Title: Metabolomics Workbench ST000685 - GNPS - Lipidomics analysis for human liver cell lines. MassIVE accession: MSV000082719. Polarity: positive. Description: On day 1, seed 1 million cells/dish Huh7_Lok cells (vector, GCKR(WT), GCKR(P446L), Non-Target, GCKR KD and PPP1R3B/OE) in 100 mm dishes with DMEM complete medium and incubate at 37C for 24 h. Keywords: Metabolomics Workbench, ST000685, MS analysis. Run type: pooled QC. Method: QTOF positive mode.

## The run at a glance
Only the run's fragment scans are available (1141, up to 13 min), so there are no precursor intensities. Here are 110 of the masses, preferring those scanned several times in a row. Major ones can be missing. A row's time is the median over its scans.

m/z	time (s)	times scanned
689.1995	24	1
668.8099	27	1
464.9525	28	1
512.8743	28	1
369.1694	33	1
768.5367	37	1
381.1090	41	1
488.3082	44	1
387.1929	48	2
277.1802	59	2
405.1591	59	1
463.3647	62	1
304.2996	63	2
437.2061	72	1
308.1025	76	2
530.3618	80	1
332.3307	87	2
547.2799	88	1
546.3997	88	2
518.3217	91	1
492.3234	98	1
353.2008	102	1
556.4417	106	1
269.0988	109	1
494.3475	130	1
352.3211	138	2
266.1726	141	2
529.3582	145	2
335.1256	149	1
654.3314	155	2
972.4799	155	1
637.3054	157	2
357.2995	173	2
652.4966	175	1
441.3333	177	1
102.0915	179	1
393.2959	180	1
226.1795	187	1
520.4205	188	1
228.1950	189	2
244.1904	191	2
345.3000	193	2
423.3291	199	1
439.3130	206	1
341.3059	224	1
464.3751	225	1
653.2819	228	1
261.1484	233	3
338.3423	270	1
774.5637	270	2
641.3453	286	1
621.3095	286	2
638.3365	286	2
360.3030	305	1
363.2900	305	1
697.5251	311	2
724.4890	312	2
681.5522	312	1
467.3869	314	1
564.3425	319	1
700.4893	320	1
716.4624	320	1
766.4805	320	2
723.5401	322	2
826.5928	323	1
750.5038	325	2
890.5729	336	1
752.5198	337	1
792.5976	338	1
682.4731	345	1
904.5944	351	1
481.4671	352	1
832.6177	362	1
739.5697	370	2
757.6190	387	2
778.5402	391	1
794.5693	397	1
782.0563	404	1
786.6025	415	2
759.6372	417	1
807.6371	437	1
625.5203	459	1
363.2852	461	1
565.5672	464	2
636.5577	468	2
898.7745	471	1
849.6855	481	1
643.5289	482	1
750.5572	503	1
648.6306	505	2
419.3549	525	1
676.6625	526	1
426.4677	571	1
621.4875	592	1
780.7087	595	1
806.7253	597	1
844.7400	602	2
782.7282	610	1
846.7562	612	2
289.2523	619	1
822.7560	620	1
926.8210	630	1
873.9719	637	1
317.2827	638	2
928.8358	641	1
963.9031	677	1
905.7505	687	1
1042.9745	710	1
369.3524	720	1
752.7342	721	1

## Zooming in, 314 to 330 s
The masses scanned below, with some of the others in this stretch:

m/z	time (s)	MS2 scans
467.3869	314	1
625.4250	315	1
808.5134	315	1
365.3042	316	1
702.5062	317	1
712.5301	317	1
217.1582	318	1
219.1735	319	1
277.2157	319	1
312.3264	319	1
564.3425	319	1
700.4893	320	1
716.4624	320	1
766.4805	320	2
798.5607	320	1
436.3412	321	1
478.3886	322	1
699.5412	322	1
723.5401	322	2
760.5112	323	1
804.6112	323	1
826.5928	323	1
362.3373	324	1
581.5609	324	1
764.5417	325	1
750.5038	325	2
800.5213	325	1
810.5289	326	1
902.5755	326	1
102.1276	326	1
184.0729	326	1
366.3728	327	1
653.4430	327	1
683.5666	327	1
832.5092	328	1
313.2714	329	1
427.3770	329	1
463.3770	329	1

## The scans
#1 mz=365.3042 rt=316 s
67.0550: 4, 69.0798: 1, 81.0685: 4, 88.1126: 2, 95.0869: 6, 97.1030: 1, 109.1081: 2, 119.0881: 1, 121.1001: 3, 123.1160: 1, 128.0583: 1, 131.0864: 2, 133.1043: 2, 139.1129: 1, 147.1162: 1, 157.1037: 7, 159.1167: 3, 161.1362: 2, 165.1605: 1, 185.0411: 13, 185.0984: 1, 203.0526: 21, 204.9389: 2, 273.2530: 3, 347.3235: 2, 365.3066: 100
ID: Fragments with one fitting formula: 159.1167 C12H15+, 139.1129 C9H15O+, 131.0864 C10H11+, 95.0869 C7H11+, 88.1126 C5H14N+, 67.0550 C5H7+. Formula: undetermined. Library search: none.

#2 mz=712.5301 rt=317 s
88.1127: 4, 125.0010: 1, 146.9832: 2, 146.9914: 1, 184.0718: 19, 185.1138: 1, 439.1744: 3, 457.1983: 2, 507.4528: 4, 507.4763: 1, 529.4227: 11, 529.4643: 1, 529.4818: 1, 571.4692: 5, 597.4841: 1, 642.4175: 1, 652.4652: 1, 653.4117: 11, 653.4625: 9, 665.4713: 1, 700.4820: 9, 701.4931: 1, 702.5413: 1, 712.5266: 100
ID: C40H75NO7P+; most likely C40H74NO7P as [M+H]+. No structure assigned. Confidence 0.73.
Peaks:
  712.5266 = precursor
  652.4652 = C37H67NO6P+ loss of C3H8O
  571.4692 = C37H63O4+
  529.4227 = C34H57O4+
  507.4763 = C33H63O3+
  507.4528 = C29H64O4P+
  184.0718 = C5H15NO4P+
  146.9832 = C4H4O4P+
  125.0010 = C2H6O4P+
  88.1127 = C5H14N+

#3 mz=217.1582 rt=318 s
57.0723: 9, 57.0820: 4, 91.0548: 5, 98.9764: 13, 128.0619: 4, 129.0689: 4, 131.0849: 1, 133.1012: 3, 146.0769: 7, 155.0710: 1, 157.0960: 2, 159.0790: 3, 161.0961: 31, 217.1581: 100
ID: Neutral losses: C4H8 to 161.0961. Fragments with one fitting formula: 133.1012 C10H13+, 91.0548 C7H7+. Formula: undetermined. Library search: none.

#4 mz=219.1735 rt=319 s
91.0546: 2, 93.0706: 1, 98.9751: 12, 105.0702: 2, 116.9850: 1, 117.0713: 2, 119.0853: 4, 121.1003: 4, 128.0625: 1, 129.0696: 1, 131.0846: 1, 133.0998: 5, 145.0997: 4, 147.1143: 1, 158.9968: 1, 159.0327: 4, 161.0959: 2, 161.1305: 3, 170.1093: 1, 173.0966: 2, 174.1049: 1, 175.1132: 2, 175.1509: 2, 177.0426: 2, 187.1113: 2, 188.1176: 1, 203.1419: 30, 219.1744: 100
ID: Composition C15H23O+; not identified further. Confidence 1.00.
Peaks:
  219.1744 = precursor
  203.1419 = C14H19O+ loss of CH4
  175.1132 = C12H15O+ loss of C3H8
  161.0959 = C11H13O+ loss of C4H10
  145.0997 = C11H13+ loss of C4H10O
  133.0998 = C10H13+ loss of C5H10O
  131.0846 = C10H11+ loss of C5H12O
  121.1003 = C9H13+ loss of C6H10O
  119.0853 = C9H11+
  105.0702 = C8H9+
  91.0546 = C7H7+

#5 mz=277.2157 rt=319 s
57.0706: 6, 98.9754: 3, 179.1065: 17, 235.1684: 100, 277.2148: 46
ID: C18H29O2+; most likely C18H28O2 as [M+H]+. No structure assigned. Confidence 0.97.
Peaks:
  277.2148 = precursor
  235.1684 = C15H23O2+ loss of C3H6
  179.1065 = C11H15O2+ loss of C7H14
  57.0706 = C4H9+

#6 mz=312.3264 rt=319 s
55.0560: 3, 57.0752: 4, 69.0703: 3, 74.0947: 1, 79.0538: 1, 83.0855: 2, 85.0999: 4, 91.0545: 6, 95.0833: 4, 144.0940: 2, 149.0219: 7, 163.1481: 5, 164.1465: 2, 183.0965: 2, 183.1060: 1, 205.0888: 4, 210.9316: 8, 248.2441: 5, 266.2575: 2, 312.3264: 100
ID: Tentative composition C20H42NO+. This spectrum alone may not be enough to confirm it.

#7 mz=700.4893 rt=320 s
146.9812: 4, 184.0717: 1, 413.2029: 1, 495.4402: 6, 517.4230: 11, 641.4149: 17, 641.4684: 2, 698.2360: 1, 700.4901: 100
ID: Lipid PC 28:0 (C36H72NO8P, [M+Na]+), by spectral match.
Peaks:
  700.4901 = precursor
  641.4149 = C33H63NaO8P+ loss of C3H9N
  146.9812 = C2H5NaO4P+

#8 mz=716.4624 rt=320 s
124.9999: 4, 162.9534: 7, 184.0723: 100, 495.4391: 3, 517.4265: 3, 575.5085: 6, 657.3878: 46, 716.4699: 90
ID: Comes out with scan 7, and the two masses fit one molecule, C36H72NO8P, as [M+Na]+ there and [M+K]+ here. A weak lead: PC 28:0, C36H72NO8P, [M+K]+. Confidence 0.62.
Peaks:
  716.4699 = precursor
  657.3878 = C33H63KO8P+ loss of C3H9N

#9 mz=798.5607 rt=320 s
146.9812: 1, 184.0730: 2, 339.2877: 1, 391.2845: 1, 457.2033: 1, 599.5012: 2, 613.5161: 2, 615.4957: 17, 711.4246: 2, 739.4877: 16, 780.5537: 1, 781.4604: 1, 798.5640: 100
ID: Probably PC 34:1;O, C42H82NO9P, as [M+Na]+. Confidence 0.80.
Peaks:
  798.5640 = precursor
  739.4877 = C39H73NaO9P+ loss of C3H9N
  146.9812 = C2H5NaO4P+

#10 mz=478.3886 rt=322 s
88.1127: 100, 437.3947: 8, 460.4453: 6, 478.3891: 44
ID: Tentative composition C29H52NO4+. Confidence 0.70.
Peaks:
  478.3891 = precursor
  88.1127 = C5H14N+

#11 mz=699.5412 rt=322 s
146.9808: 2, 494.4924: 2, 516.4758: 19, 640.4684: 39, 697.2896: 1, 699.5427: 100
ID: C37H77N2NaO6P+; most likely C37H77N2O6P as [M+Na]+. No structure assigned. Confidence 0.96.
Peaks:
  699.5427 = precursor
  640.4684 = C34H68NNaO6P+ loss of C3H9N

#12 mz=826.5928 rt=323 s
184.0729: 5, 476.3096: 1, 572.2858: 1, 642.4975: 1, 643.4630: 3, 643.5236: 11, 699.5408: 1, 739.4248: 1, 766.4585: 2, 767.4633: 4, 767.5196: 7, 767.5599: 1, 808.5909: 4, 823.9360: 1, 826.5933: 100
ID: A weak lead: PC 38:4;O, C46H84NO9P, [M+H]+. Another ion of the same compound would help confirm this. Confidence 0.54.
Peaks:
  826.5933 = precursor
  808.5909 = C46H83NO8P+ loss of H2O
  767.5599 = C44H80O8P+ loss of C2H5NO
  767.5196 = C43H76O9P+ loss of C3H9N
  476.3096 = C24H47NO6P+
  184.0729 = C5H15NO4P+

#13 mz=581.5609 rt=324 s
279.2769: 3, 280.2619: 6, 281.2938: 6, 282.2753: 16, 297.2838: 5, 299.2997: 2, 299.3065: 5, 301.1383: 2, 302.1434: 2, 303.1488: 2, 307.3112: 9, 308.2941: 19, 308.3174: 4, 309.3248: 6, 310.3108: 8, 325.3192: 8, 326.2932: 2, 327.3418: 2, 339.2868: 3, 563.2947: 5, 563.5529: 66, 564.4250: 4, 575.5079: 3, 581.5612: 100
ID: C36H73N2O3+; most likely C36H72N2O3 as [M+H]+. No structure assigned. Confidence 0.97.
Peaks:
  581.5612 = precursor
  563.5529 = C36H71N2O2+ loss of H2O
  325.3192 = C20H41N2O+
  310.3108 = C20H40NO+
  309.3248 = C20H41N2+
  308.2941 = C20H38NO+
  307.3112 = C20H39N2+
  299.3065 = C18H39N2O+
  281.2938 = C18H37N2+
  280.2619 = C18H34NO+
  279.2769 = C18H35N2+

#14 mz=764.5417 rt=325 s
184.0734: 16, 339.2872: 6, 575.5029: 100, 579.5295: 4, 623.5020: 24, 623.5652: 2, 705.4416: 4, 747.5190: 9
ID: Fragments are those of a phosphatidylglycerol (or its isomer BMP). Mass fits PG 34:2, C40H75O10P, as [M+NH4]+.
Peaks:
  747.5190 = C40H76O10P+ loss of NH3
  623.5020 = C34H72O7P+
  575.5029 = C37H67O4+
  339.2872 = C21H39O3+

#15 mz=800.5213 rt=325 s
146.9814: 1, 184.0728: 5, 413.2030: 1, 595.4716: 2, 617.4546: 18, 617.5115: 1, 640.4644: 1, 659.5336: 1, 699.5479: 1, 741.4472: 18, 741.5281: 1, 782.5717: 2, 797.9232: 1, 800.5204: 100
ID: A weak lead: PC 36:6, C44H76NO8P, [M+Na]+. Confidence 0.60.
Peaks:
  800.5204 = precursor
  741.4472 = C41H67NaO8P+ loss of C3H9N
  146.9814 = C2H5NaO4P+

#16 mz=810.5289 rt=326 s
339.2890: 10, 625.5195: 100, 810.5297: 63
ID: Composition C44H77NO10P+; not identified further. Confidence 0.97.
Peaks:
  810.5297 = precursor
  339.2890 = C21H39O3+

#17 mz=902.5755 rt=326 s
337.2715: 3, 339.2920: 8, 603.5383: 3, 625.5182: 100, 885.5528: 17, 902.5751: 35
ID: Lipid: PI 38:5 (C47H81O13P, [M+NH4]+).
Peaks:
  902.5751 = precursor
  885.5528 = C47H82O13P+ loss of NH3

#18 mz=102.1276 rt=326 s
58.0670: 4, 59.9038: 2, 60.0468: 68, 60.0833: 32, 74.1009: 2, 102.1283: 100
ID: Tentative composition C6H16N+.

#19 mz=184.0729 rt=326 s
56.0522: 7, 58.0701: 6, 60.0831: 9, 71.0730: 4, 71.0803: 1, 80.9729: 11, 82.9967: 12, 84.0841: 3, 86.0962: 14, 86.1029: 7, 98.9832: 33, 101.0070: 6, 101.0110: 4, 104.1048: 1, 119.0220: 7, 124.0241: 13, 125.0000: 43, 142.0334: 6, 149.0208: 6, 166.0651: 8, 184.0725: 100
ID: Tentative composition C5H15NO4P+. May be an in-source fragment. Confidence 0.82.
Peaks:
  184.0725 = precursor
  125.0000 = C2H6O4P+ loss of C3H9N
  98.9832 = H4O4P+ loss of C5H11N
  86.0962 = C5H12N+ loss of H3PO4
  80.9729 = H2O3P+

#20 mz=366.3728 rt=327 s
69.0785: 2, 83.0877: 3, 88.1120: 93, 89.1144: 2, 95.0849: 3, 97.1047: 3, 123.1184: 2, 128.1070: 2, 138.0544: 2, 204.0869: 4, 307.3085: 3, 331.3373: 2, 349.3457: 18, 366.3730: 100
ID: Tentatively N-pentylnonadec-9-enamide, CCCCCCCCCC=CCCCCCCCC(=O)NCCCCC or a related isomer (C24H47NO, [M+H]+). Confidence 0.51.
Peaks:
  366.3730 = precursor
  349.3457 = C24H45O+ loss of NH3
  88.1120 = C5H14N+
Ranked candidates for C24H47NO [M+H]+:
  15% N-pentylnonadec-9-enamide, CCCCCCCCCC=CCCCCCCCC(=O)NCCCCC
  85% something else

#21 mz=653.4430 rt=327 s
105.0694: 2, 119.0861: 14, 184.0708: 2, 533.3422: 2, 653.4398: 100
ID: Tentative composition C40H61O7+. Another ion of the same compound would help confirm this. Confidence 0.77.
Peaks:
  653.4398 = precursor
  533.3422 = C31H49O7+
  119.0861 = C9H11+
  105.0694 = C8H9+

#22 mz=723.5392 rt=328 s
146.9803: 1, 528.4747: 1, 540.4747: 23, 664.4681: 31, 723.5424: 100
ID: A weak lead: SM 34:2;O2, C39H77N2O6P, [M+Na]+. Confidence 0.55.
Peaks:
  723.5424 = precursor
  664.4681 = C36H68NNaO6P+ loss of C3H9N

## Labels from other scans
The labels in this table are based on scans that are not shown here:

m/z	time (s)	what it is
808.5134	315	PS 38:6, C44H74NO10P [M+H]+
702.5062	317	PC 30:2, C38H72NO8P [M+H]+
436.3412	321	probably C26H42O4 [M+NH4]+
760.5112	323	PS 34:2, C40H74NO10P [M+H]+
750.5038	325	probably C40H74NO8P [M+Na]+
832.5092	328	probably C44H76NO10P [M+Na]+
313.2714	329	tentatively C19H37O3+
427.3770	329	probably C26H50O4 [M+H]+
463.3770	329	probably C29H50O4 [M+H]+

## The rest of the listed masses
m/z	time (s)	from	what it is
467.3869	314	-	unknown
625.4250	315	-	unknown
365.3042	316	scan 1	unknown
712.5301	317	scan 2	probably C40H74NO7P [M+H]+
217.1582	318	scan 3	unknown
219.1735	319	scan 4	C15H23O+
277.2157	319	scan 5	probably C18H28O2 [M+H]+
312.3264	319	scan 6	tentatively C20H42NO+
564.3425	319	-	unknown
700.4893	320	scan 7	putatively PC 28:0, C36H72NO8P [M+Na]+
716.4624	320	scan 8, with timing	probably [M+K]+ of the molecule that gives 700.4893 (putatively PC 28:0)
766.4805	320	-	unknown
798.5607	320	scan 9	likely PC 34:1;O, C42H82NO9P [M+Na]+
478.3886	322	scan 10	tentatively C29H52NO4+
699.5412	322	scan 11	probably C37H77N2O6P [M+Na]+
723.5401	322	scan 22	tentatively SM 34:2;O2, C39H77N2O6P [M+Na]+
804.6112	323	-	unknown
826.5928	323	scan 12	tentatively PC 38:4;O, C46H84NO9P [M+H]+
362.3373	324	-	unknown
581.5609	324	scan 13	probably C36H72N2O3 [M+H]+
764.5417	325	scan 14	PG 34:2 or its isomer BMP, C40H75O10P [M+NH4]+
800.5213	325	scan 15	tentatively PC 36:6, C44H76NO8P [M+Na]+
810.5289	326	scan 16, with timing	probably [M+H]+ of the molecule that gives 832.5092 (C44H76NO10P)
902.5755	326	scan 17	PI 38:5, C47H81O13P [M+NH4]+
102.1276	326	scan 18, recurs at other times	tentatively C6H16N+ (perhaps background, or a peak's tail)
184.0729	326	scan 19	tentatively C5H15NO4P+
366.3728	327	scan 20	tentatively N-pentylnonadec-9-enamide or an isomer, C24H47NO [M+H]+
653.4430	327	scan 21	tentatively C40H61O7+
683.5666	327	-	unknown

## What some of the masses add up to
- At 320 s, 2 masses probably come from one molecule, putatively PC 28:0 (C36H72NO8P): 700.4893 [M+Na]+ and 716.4624 [M+K]+.
- At 328 s, 2 masses probably come from one molecule, C44H76NO10P: 832.5092 [M+Na]+ and 810.5289 [M+H]+.